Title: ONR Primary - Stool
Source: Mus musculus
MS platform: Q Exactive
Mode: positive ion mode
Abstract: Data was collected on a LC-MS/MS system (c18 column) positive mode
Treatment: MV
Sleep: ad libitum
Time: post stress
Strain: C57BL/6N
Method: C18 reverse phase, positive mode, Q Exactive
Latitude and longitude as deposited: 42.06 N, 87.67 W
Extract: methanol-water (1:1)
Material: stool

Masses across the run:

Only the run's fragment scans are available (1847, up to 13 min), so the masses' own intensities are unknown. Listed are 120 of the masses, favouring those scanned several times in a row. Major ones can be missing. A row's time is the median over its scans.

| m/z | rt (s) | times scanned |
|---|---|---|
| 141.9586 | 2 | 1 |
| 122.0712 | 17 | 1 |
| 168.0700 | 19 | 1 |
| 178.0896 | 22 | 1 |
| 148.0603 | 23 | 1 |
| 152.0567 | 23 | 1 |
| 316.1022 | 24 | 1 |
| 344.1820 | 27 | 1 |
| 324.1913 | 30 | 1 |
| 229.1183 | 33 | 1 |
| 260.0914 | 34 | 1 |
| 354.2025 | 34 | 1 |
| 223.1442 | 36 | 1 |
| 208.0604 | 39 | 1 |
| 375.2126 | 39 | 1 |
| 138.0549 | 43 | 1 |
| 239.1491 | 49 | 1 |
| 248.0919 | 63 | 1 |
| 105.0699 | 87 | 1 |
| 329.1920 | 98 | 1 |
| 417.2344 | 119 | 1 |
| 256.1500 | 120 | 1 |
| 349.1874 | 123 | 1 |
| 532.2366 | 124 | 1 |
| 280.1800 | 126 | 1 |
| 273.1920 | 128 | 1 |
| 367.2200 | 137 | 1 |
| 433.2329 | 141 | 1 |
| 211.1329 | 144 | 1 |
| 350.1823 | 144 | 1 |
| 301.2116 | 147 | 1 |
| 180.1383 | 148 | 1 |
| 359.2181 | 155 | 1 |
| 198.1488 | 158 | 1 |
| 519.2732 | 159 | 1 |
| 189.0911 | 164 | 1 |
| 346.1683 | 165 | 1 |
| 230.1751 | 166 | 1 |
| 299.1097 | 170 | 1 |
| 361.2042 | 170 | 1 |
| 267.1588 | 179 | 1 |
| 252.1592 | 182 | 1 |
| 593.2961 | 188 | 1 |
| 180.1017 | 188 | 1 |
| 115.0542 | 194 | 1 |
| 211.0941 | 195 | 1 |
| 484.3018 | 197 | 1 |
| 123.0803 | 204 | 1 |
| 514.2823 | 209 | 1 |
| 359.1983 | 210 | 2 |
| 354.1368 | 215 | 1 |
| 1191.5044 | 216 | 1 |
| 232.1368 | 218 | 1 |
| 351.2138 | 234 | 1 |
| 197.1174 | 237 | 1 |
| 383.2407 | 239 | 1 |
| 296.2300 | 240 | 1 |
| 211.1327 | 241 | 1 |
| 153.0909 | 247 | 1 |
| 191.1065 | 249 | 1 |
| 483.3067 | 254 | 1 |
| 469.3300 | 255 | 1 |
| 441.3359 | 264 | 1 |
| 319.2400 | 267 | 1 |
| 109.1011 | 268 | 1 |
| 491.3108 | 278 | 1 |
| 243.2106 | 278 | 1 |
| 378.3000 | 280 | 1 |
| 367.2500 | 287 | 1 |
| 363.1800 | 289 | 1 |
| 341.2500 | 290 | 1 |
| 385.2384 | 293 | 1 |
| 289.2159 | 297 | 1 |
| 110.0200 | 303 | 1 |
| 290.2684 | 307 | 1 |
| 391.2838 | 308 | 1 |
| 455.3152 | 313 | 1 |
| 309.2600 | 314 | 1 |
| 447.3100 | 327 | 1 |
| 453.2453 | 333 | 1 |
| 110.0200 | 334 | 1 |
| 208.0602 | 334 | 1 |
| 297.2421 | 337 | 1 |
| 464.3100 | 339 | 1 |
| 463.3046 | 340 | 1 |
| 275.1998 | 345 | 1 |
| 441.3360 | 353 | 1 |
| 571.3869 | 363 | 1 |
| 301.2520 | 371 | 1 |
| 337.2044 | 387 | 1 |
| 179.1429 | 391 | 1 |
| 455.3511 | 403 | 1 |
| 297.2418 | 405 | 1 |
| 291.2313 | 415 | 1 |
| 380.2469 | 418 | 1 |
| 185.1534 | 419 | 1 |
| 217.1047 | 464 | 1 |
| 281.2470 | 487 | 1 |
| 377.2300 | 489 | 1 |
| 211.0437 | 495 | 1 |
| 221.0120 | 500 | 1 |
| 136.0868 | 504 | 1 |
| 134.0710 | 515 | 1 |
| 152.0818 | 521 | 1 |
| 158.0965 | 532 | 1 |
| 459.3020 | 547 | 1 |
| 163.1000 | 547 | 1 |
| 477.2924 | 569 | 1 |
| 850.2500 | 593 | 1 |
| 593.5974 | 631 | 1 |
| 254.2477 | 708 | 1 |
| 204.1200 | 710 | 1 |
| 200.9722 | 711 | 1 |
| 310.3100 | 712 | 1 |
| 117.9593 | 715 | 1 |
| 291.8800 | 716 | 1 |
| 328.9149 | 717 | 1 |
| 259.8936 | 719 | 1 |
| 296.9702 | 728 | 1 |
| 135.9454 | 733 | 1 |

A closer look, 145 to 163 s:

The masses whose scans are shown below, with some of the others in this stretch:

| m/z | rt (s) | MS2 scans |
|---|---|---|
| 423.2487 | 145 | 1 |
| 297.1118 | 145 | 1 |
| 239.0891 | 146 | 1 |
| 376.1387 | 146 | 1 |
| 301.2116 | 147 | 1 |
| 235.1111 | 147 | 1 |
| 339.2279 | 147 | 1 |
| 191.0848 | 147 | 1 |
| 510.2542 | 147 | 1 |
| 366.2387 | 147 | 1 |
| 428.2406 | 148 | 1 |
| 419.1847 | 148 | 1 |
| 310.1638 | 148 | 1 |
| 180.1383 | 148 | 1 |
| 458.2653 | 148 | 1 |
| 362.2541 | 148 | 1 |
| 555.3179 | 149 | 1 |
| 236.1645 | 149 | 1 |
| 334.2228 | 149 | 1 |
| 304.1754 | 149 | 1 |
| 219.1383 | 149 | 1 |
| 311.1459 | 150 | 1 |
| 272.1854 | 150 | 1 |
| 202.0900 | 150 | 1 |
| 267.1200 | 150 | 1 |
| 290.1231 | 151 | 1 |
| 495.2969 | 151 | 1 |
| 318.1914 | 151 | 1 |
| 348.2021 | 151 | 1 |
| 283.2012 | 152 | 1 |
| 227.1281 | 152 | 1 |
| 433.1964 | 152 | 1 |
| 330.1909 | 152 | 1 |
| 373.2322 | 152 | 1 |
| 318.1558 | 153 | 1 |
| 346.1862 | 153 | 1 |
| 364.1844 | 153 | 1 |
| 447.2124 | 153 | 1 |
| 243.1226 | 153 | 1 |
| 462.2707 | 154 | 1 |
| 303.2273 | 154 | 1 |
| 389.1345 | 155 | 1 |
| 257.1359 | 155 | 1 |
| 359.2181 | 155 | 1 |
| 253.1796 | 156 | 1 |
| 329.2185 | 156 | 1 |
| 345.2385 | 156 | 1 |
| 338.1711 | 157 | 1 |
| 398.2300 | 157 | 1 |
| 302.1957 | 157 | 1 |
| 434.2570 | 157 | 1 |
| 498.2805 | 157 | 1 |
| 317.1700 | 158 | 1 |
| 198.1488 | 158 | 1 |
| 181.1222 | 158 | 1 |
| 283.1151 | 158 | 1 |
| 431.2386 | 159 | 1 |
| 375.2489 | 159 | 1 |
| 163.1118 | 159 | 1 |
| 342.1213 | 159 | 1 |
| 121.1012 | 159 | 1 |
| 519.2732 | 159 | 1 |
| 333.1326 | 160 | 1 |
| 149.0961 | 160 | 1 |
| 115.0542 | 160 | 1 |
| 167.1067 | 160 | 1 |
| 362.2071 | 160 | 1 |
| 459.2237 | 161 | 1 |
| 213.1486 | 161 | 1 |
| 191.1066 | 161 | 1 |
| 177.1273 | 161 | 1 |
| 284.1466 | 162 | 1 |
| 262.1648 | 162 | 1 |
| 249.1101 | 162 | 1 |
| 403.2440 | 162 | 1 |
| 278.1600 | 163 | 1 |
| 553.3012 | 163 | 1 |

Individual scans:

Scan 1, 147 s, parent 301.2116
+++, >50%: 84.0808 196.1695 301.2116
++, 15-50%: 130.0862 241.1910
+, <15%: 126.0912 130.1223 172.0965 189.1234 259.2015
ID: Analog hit: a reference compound | CCCNCCCCC(NC(C)=O)C(=O)O | [M+H]+ | delta +70.0419 | +C4H6O. Likely C15H28N2O4, observed as [M+H]+. Treat the relationship as a lead only.
Fragment ions: 301.2116 = C15H29N2O4+ (precursor); 259.2015 = C13H27N2O3+; 241.1910 = C13H25N2O2+; 196.1695 = C12H22NO+; 172.0965 = C8H14NO3+; 130.0862 = C6H12NO2+; 126.0912 = C7H12NO+; 84.0808 = C5H10N+

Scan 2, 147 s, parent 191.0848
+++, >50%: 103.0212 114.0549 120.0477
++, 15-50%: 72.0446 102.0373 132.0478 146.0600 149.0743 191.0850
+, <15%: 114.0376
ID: Ion C7H15N2O2S+, likely [M+H]+ of C7H14N2O2S; structure open. Likely class: Carboxylic acids and derivatives.
Fragment ions: 191.0850 = C7H15N2O2S+ (precursor); 149.0743 = C5H13N2OS+; 132.0478 = C5H10NOS+; 120.0477 = C4H10NOS+; 114.0549 = C5H8NO2+; 114.0376 = C5H8NS+; 103.0212 = C4H7OS+; 102.0373 = C4H8NS+; 72.0446 = C3H6NO+
Ranked candidates for C7H14N2O2S [M+H]+: S-[2-(3-aminopropanoylamino)ethyl] ethanethioate, CC(=O)SCCNC(=O)CCN: 38%; CC(=O)NCCC(=O)SCCN (in silico): 4%; none of these: 58%

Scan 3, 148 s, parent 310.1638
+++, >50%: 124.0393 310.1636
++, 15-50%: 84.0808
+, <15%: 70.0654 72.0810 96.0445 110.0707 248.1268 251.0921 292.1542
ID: Best ion formula, uncertain: C16H24NO5+.
Fragment ions: 310.1636 = C16H24NO5+ (precursor); 292.1542 = C16H22NO4+; 251.0921 = C13H15O5+; 124.0393 = C6H6NO2+; 96.0445 = C5H6NO+; 84.0808 = C5H10N+; 72.0810 = C4H10N+; 70.0654 = C4H8N+

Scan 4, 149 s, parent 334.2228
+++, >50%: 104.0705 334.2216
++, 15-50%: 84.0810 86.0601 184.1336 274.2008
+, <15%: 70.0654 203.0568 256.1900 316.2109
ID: Best ion formula, uncertain: C16H32NO6+.
Fragment ions: 334.2216 = C16H32NO6+ (precursor); 316.2109 = C16H30NO5+; 274.2008 = C14H28NO4+; 256.1900 = C14H26NO3+; 184.1336 = C10H18NO2+; 104.0705 = C4H10NO2+; 86.0601 = C4H8NO+; 84.0810 = C5H10N+; 70.0654 = C4H8N+

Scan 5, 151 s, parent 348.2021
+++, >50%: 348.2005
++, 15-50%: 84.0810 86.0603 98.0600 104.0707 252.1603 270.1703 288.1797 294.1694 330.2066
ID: Best ion formula, uncertain: C16H30NO7+. This scan alone may not settle the call.
Fragment ions: 348.2005 = C16H30NO7+ (precursor); 294.1694 = C16H24NO4+; 288.1797 = C14H26NO5+; 270.1703 = C14H24NO4+; 252.1603 = C14H22NO3+; 104.0707 = C4H10NO2+; 98.0600 = C5H8NO+; 86.0603 = C4H8NO+; 84.0810 = C5H10N+

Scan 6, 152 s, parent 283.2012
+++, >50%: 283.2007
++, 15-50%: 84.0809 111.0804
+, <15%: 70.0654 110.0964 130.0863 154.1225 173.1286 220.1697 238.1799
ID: Best ion formula, uncertain: C15H27N2O3+.
Fragment ions: 283.2007 = C15H27N2O3+ (precursor); 238.1799 = C14H24NO2+; 220.1697 = C14H22NO+; 173.1286 = C8H17N2O2+; 154.1225 = C9H16NO+; 130.0863 = C6H12NO2+; 111.0804 = C7H11O+; 110.0964 = C7H12N+; 84.0809 = C5H10N+; 70.0654 = C4H8N+

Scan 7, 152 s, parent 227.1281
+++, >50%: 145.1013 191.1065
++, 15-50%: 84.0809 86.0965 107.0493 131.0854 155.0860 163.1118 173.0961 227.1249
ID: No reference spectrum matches. Formula: undetermined. Mass differences fit 2 H2O to 191.1065, 3 H2O to 173.0961, CH2O2 + H2O to 163.1118. Fragments with one fitting formula: 163.1118 C11H15O+, 107.0493 C7H7O+, 86.0965 C5H12N+, 84.0809 C5H10N+. Commonly read as 86.0965 (leucine or isoleucine immonium), 84.0809 (lysine or pipecolate immonium), though other structures fit.

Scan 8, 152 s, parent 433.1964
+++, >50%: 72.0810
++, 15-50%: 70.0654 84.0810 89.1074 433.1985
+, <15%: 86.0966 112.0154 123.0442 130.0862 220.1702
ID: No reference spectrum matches. Ranked ion formulas (unconfirmed): C22H29N2O7+ 0.83. Top candidate: [M+H]+ of C22H28N2O7. Under C22H29N2O7+: fragment formulas: 220.1702 C14H22NO+, 130.0862 C6H12NO2+, 123.0442 C7H7O2+, 89.1074 C4H13N2+, 86.0966 C5H12N+, 84.0810 C5H10N+, 72.0810 C4H10N+, 70.0654 C4H8N+.

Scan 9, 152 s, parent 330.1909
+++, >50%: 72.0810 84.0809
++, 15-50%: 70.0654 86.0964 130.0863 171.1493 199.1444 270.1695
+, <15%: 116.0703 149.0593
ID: Best ion formula, uncertain: C16H28NO6+.
Fragment ions: 270.1695 = C14H24NO4+; 149.0593 = C9H9O2+; 130.0863 = C6H12NO2+; 116.0703 = C5H10NO2+; 86.0964 = C5H12N+; 84.0809 = C5H10N+; 72.0810 = C4H10N+; 70.0654 = C4H8N+

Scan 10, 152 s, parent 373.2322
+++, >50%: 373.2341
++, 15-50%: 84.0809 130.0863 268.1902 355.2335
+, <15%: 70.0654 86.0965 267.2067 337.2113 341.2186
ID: Best ion formula, uncertain: C18H33N2O6+. Another ion of the same compound would help confirm this.
Fragment ions: 373.2341 = C18H33N2O6+ (precursor); 337.2113 = C18H29N2O4+; 268.1902 = C15H26NO3+; 267.2067 = C15H27N2O2+; 130.0863 = C6H12NO2+; 86.0965 = C5H12N+; 84.0809 = C5H10N+; 70.0654 = C4H8N+

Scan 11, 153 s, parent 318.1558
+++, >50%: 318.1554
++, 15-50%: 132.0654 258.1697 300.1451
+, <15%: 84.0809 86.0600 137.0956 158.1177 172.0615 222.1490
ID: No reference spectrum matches. Ranked ion formulas (unconfirmed): C14H24NO7+ 0.43. Mass differences fit H2O to 300.1451. Fragments with one fitting formula: 158.1177 C8H16NO2+, 132.0654 C5H10NO3+, 86.0600 C4H8NO+, 84.0809 C5H10N+. Commonly read as 84.0809 (lysine or pipecolate immonium), though other structures fit.

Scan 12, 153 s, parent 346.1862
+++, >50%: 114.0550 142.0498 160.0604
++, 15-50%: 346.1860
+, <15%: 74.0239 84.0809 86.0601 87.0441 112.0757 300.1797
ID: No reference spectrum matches. Formula: undetermined. Fragments with one fitting formula: 160.0604 C6H10NO4+, 142.0498 C6H8NO3+, 114.0550 C5H8NO2+, 112.0757 C6H10NO+, 87.0441 C4H7O2+, 86.0601 C4H8NO+.

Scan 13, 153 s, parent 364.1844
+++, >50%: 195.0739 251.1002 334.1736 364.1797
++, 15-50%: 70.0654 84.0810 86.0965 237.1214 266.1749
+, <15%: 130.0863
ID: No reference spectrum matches. Formula: undetermined. Mass differences fit CH2O to 334.1736. Fragments with one fitting formula: 130.0863 C6H12NO2+, 86.0965 C5H12N+, 84.0810 C5H10N+, 70.0654 C4H8N+. Commonly read as 86.0965 (leucine or isoleucine immonium), 84.0810 (lysine or pipecolate immonium), 70.0654 (proline immonium), though other structures fit.

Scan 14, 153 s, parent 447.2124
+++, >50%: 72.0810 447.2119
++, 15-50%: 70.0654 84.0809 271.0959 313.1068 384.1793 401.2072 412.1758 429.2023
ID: Formula only (level 4): C23H30N2O7, [M+H]+.
Fragment ions: 447.2119 = C23H31N2O7+ (precursor); 429.2023 = C23H29N2O6+; 412.1758 = C23H26NO6+; 401.2072 = C22H29N2O5+; 384.1793 = C22H26NO5+; 313.1068 = C18H17O5+; 271.0959 = C16H15O4+; 84.0809 = C5H10N+; 72.0810 = C4H10N+; 70.0654 = C4H8N+

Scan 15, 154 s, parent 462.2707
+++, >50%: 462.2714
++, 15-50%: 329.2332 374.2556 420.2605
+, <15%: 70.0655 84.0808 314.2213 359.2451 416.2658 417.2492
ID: Best ion formula, uncertain: C23H36N5O5+. This scan alone may not settle the call.
Fragment ions: 462.2714 = C23H36N5O5+ (precursor); 420.2605 = C21H34N5O4+; 417.2492 = C22H33N4O4+; 416.2658 = C22H34N5O3+; 374.2556 = C20H32N5O2+; 359.2451 = C20H31N4O2+; 84.0808 = C5H10N+; 70.0655 = C4H8N+

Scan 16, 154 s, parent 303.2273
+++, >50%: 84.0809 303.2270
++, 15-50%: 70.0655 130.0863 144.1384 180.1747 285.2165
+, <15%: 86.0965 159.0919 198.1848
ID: Ion C15H31N2O4+, likely [M+H]+ of C15H30N2O4; structure open. Likely class: Carboxylic acids and derivatives.
Fragment ions: 303.2270 = C15H31N2O4+ (precursor); 285.2165 = C15H29N2O3+; 198.1848 = C12H24NO+; 180.1747 = C12H22N+; 159.0919 = C10H11N2+; 144.1384 = C8H18NO+; 130.0863 = C6H12NO2+; 86.0965 = C5H12N+; 84.0809 = C5H10N+; 70.0655 = C4H8N+
Ranked candidates for C15H30N2O4 [M+H]+: CCCCCC(O)CNCCCCC(NC(C)=O)C(=O)O (in silico): 20%; none of these: 80%

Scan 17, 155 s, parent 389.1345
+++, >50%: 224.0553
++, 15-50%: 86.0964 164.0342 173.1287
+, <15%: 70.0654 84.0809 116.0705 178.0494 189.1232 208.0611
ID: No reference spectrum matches. Ranked ion formulas (unconfirmed): C19H21N2O7+ 0.41. Fragments with one fitting formula: 173.1287 C8H17N2O2+, 116.0705 C5H10NO2+, 86.0964 C5H12N+, 84.0809 C5H10N+, 70.0654 C4H8N+. Commonly read as 86.0964 (leucine or isoleucine immonium), though other structures fit.

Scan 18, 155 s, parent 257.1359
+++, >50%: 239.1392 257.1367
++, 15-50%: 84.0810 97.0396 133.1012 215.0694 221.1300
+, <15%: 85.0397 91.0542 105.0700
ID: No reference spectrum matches. Formula: undetermined. Fragments with one fitting formula: 133.1012 C10H13+, 105.0700 C8H9+, 97.0396 C4H5N2O+, 91.0542 C7H7+, 85.0397 C3H5N2O+, 84.0810 C5H10N+. Commonly read as 84.0810 (lysine or pipecolate immonium), though other structures fit.

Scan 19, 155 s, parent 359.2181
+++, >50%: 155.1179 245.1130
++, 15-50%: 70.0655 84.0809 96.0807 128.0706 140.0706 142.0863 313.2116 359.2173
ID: Ion C17H31N2O6+, likely [M+H]+ of C17H30N2O6; structure open. Likely class: Carboxylic acids and derivatives.
Fragment ions: 359.2173 = C17H31N2O6+ (precursor); 313.2116 = C16H29N2O4+; 245.1130 = C10H17N2O5+; 155.1179 = C8H15N2O+; 142.0863 = C7H12NO2+; 140.0706 = C7H10NO2+; 128.0706 = C6H10NO2+; 96.0807 = C6H10N+; 84.0809 = C5H10N+; 70.0655 = C4H8N+

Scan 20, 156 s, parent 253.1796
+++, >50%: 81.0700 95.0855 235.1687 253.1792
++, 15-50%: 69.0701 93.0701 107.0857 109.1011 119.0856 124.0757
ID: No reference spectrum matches. Formula: undetermined. Mass differences fit H2O to 235.1687. Fragments with one fitting formula: 119.0856 C9H11+, 109.1011 C8H13+, 107.0857 C8H11+, 95.0855 C7H11+, 93.0701 C7H9+, 81.0700 C6H9+, 69.0701 C5H9+.

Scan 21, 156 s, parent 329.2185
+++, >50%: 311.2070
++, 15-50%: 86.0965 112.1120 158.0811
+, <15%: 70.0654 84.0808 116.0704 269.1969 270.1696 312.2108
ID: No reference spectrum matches. Ranked ion formulas (unconfirmed): C15H29N4O4+ 0.86. Top candidate: [M+H]+ of C15H28N4O4. Under C15H29N4O4+: assigned product ions: 311.2070 C15H27N4O3+, 270.1696 C14H24NO4+, 269.1969 C13H25N4O2+, 158.0811 C7H12NO3+, 116.0704 C5H10NO2+, 112.1120 C7H14N+, 86.0965 C5H12N+, 84.0808 C5H10N+, 70.0654 C4H8N+.

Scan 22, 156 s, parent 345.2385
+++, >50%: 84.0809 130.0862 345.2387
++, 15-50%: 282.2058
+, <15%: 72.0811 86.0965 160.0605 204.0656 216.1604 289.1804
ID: Ion C17H33N2O5+, likely [M+H]+ of C17H32N2O5; structure open.
Fragment ions: 345.2387 = C17H33N2O5+ (precursor); 282.2058 = C16H28NO3+; 160.0605 = C6H10NO4+; 130.0862 = C6H12NO2+; 86.0965 = C5H12N+; 84.0809 = C5H10N+; 72.0811 = C4H10N+
Ranked candidates for C17H32N2O5 [M+H]+: NCCCCC(NC(=O)CCCCCCCCCC(=O)O)C(=O)O (in silico): 14%; NC(CCCCNC(=O)CCCCCCCCCC(=O)O)C(=O)O (in silico): 3%; COC(=O)CCCCCCCCC(=O)NC(CCCCN)C(=O)O (in silico): 3%; none of these: 80%

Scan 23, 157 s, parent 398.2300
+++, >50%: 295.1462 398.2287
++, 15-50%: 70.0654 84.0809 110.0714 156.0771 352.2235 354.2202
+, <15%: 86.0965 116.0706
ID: Best ion formula, uncertain: C19H32N3O6+.
Fragment ions: 398.2287 = C19H32N3O6+ (precursor); 352.2235 = C18H30N3O4+; 156.0771 = C6H10N3O2+; 116.0706 = C5H10NO2+; 110.0714 = C5H8N3+; 86.0965 = C5H12N+; 84.0809 = C5H10N+; 70.0654 = C4H8N+

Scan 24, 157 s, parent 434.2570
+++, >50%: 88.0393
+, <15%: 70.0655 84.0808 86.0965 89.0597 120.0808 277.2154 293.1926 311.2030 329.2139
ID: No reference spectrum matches. Ranked ion formulas (unconfirmed): C21H40NO6S+ 0.57. Top candidate: [M+H]+ of C21H39NO6S. Under C21H40NO6S+: assigned product ions: 329.2139 C18H33O3S+, 311.2030 C18H31O2S+, 293.1926 C18H29OS+, 88.0393 C3H6NO2+, 84.0808 C5H10N+, 70.0655 C4H8N+.

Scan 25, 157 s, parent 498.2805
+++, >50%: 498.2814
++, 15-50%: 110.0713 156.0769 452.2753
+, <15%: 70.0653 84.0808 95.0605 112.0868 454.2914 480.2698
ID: Best ion formula, uncertain: C24H40N3O8+. Likely class: Carboxylic acids and derivatives. This scan alone may not settle the call.
Fragment ions: 498.2814 = C24H40N3O8+ (precursor); 480.2698 = C24H38N3O7+; 454.2914 = C23H40N3O6+; 452.2753 = C23H38N3O6+; 156.0769 = C6H10N3O2+; 112.0868 = C5H10N3+; 110.0713 = C5H8N3+; 95.0605 = C5H7N2+; 84.0808 = C5H10N+; 70.0653 = C4H8N+

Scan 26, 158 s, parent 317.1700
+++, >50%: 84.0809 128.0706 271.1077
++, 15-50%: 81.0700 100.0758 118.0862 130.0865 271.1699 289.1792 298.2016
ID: Ion C14H25N2O6+, likely [M+H]+ of C14H24N2O6; structure open. Likely class: Carboxylic acids and derivatives. This scan alone may not settle the call.
Fragment ions: 130.0865 = C6H12NO2+; 128.0706 = C6H10NO2+; 118.0862 = C5H12NO2+; 100.0758 = C5H10NO+; 84.0809 = C5H10N+; 81.0700 = C6H9+

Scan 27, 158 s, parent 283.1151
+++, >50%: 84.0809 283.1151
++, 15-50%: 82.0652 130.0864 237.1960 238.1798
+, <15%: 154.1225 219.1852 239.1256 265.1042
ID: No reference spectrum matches. Formula: undetermined. Mass differences fit H2O to 265.1042, CO2 to 239.1256. Fragments with one fitting formula: 130.0864 C6H12NO2+, 84.0809 C5H10N+, 82.0652 C5H8N+. Commonly read as 84.0809 (lysine or pipecolate immonium), though other structures fit.

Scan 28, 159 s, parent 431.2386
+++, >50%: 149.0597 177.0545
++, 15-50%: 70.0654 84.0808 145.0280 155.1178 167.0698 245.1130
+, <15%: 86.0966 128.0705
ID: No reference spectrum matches. Formula: undetermined. Fragments with one fitting formula: 155.1178 C8H15N2O+, 128.0705 C6H10NO2+, 86.0966 C5H12N+, 84.0808 C5H10N+, 70.0654 C4H8N+. Commonly read as 84.0808 (lysine or pipecolate immonium), 70.0654 (proline immonium), though other structures fit.

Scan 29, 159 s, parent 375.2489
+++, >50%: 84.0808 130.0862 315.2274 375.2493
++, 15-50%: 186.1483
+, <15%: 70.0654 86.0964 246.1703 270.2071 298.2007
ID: Best ion formula, uncertain: C18H35N2O6+. This scan alone may not settle the call.
Fragment ions: 375.2493 = C18H35N2O6+ (precursor); 315.2274 = C16H31N2O4+; 298.2007 = C16H28NO4+; 270.2071 = C15H28NO3+; 246.1703 = C12H24NO4+; 186.1483 = C10H20NO2+; 130.0862 = C6H12NO2+; 86.0964 = C5H12N+; 84.0808 = C5H10N+; 70.0654 = C4H8N+

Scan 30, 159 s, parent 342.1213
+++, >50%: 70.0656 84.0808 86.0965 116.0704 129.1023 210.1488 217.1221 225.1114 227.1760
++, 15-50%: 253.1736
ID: Best ion formula, uncertain: C12H24NO8S+. This scan alone may not settle the call.

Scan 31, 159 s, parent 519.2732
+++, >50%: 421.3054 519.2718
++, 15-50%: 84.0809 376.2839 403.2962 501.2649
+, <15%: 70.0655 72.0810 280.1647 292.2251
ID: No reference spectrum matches. Formula: undetermined. Fragments with one fitting formula: 84.0809 C5H10N+, 72.0810 C4H10N+, 70.0655 C4H8N+. Commonly read as 84.0809 (lysine or pipecolate immonium), though other structures fit.

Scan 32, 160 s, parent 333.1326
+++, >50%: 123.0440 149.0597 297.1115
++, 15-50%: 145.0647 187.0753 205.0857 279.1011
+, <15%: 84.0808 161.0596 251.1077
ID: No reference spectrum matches. Formula: undetermined. Mass differences fit 2 H2O to 297.1115, 3 H2O to 279.1011, C6H10O4 to 187.0753. Fragments with one fitting formula: 123.0440 C7H7O2+, 84.0808 C5H10N+.

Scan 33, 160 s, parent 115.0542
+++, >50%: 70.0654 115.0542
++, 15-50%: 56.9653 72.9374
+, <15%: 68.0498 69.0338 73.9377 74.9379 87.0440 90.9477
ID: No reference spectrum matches. Formula: undetermined.

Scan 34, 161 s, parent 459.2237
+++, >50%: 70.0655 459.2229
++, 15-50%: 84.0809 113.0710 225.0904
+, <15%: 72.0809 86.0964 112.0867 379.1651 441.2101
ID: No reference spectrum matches. Ranked ion formulas (unconfirmed): C23H31N4O6+ 0.75. Top candidate: [M+H]+ of C23H30N4O6. Under C23H31N4O6+: assigned product ions: 379.1651 C22H23N2O4+, 225.0904 C15H13O2+, 113.0710 C5H9N2O+, 112.0867 C5H10N3+, 86.0964 C5H12N+, 84.0809 C5H10N+, 72.0809 C4H10N+, 70.0655 C4H8N+.

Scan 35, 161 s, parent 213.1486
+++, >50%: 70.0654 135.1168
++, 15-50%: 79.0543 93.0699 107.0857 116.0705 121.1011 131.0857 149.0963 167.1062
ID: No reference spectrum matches. Formula: undetermined. Mass differences fit C2H6O to 167.1062. Fragments with one fitting formula: 135.1168 C10H15+, 121.1011 C9H13+, 107.0857 C8H11+, 93.0699 C7H9+, 79.0543 C6H7+.

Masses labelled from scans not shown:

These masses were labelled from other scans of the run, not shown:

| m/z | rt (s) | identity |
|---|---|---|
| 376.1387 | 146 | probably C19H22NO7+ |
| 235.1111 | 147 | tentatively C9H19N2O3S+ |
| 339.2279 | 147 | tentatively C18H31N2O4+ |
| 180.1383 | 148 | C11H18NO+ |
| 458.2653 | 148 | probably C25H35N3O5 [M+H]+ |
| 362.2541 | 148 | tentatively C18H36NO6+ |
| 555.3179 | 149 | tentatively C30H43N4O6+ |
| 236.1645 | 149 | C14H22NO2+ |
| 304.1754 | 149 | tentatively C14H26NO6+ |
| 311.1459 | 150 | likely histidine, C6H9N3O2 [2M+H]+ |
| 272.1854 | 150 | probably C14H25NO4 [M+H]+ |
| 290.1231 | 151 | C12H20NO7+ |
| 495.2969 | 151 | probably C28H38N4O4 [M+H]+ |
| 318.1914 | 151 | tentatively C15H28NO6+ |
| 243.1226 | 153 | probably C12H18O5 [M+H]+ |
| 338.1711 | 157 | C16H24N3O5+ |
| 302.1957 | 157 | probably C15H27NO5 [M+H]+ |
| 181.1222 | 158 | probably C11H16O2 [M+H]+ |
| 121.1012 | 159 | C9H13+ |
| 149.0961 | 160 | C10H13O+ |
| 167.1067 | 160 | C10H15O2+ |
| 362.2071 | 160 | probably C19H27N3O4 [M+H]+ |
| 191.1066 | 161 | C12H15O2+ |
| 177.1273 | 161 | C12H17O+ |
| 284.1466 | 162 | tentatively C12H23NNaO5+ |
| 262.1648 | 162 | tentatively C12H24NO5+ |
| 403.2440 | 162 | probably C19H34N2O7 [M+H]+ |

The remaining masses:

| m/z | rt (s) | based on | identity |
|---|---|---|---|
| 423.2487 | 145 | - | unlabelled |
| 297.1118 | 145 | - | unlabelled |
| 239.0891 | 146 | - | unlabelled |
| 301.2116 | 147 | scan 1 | probably C15H28N2O4 [M+H]+ |
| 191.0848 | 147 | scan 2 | probably C7H14N2O2S [M+H]+ |
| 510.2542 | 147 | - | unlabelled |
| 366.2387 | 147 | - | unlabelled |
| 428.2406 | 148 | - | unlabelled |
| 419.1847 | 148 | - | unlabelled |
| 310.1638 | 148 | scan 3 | tentatively C16H24NO5+ |
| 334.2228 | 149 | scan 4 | tentatively C16H32NO6+ |
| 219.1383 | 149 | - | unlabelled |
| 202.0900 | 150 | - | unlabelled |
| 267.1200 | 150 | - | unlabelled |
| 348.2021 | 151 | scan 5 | tentatively C16H30NO7+ |
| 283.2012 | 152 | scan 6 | tentatively C15H27N2O3+ |
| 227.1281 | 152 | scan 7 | unlabelled |
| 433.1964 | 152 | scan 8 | unlabelled |
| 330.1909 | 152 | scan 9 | tentatively C16H28NO6+ |
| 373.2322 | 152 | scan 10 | tentatively C18H33N2O6+ |
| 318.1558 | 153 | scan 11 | unlabelled |
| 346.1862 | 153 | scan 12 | unlabelled |
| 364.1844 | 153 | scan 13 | unlabelled |
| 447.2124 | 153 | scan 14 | probably C23H30N2O7 [M+H]+ |
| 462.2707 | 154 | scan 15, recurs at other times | tentatively C23H36N5O5+ (perhaps background, or a peak's tail) |
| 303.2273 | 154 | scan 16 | probably C15H30N2O4 [M+H]+ |
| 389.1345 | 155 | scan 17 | unlabelled |
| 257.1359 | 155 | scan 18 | unlabelled |
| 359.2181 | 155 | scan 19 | probably C17H30N2O6 [M+H]+ |
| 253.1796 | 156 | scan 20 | unlabelled |
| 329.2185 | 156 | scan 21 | unlabelled |
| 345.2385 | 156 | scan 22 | probably C17H32N2O5 [M+H]+ |
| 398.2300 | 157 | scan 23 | tentatively C19H32N3O6+ |
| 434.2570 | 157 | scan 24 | unlabelled |
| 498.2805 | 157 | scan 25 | tentatively C24H40N3O8+ |
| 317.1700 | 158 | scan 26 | probably C14H24N2O6 [M+H]+ |
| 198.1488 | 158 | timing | probably [M+NH4]+ of the molecule that gives 181.1222 (C11H16O2) |
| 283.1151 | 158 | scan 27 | unlabelled |
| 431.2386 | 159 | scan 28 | unlabelled |
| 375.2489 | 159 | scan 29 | tentatively C18H35N2O6+ |
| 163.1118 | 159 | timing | probably [M+H-H2O]+ of the molecule that gives 181.1222 (C11H16O2) |
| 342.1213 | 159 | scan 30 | tentatively C12H24NO8S+ |
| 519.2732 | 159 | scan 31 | unlabelled |
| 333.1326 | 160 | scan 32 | unlabelled |
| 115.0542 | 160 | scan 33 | unlabelled |
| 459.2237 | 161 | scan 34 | unlabelled |
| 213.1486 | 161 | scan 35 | unlabelled |
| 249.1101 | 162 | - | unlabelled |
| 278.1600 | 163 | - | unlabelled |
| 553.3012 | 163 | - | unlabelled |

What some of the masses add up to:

- At 158 s, 3 masses probably come from one molecule, C11H16O2: 181.1222 [M+H]+, 198.1488 [M+NH4]+ and 163.1118 [M+H-H2O]+.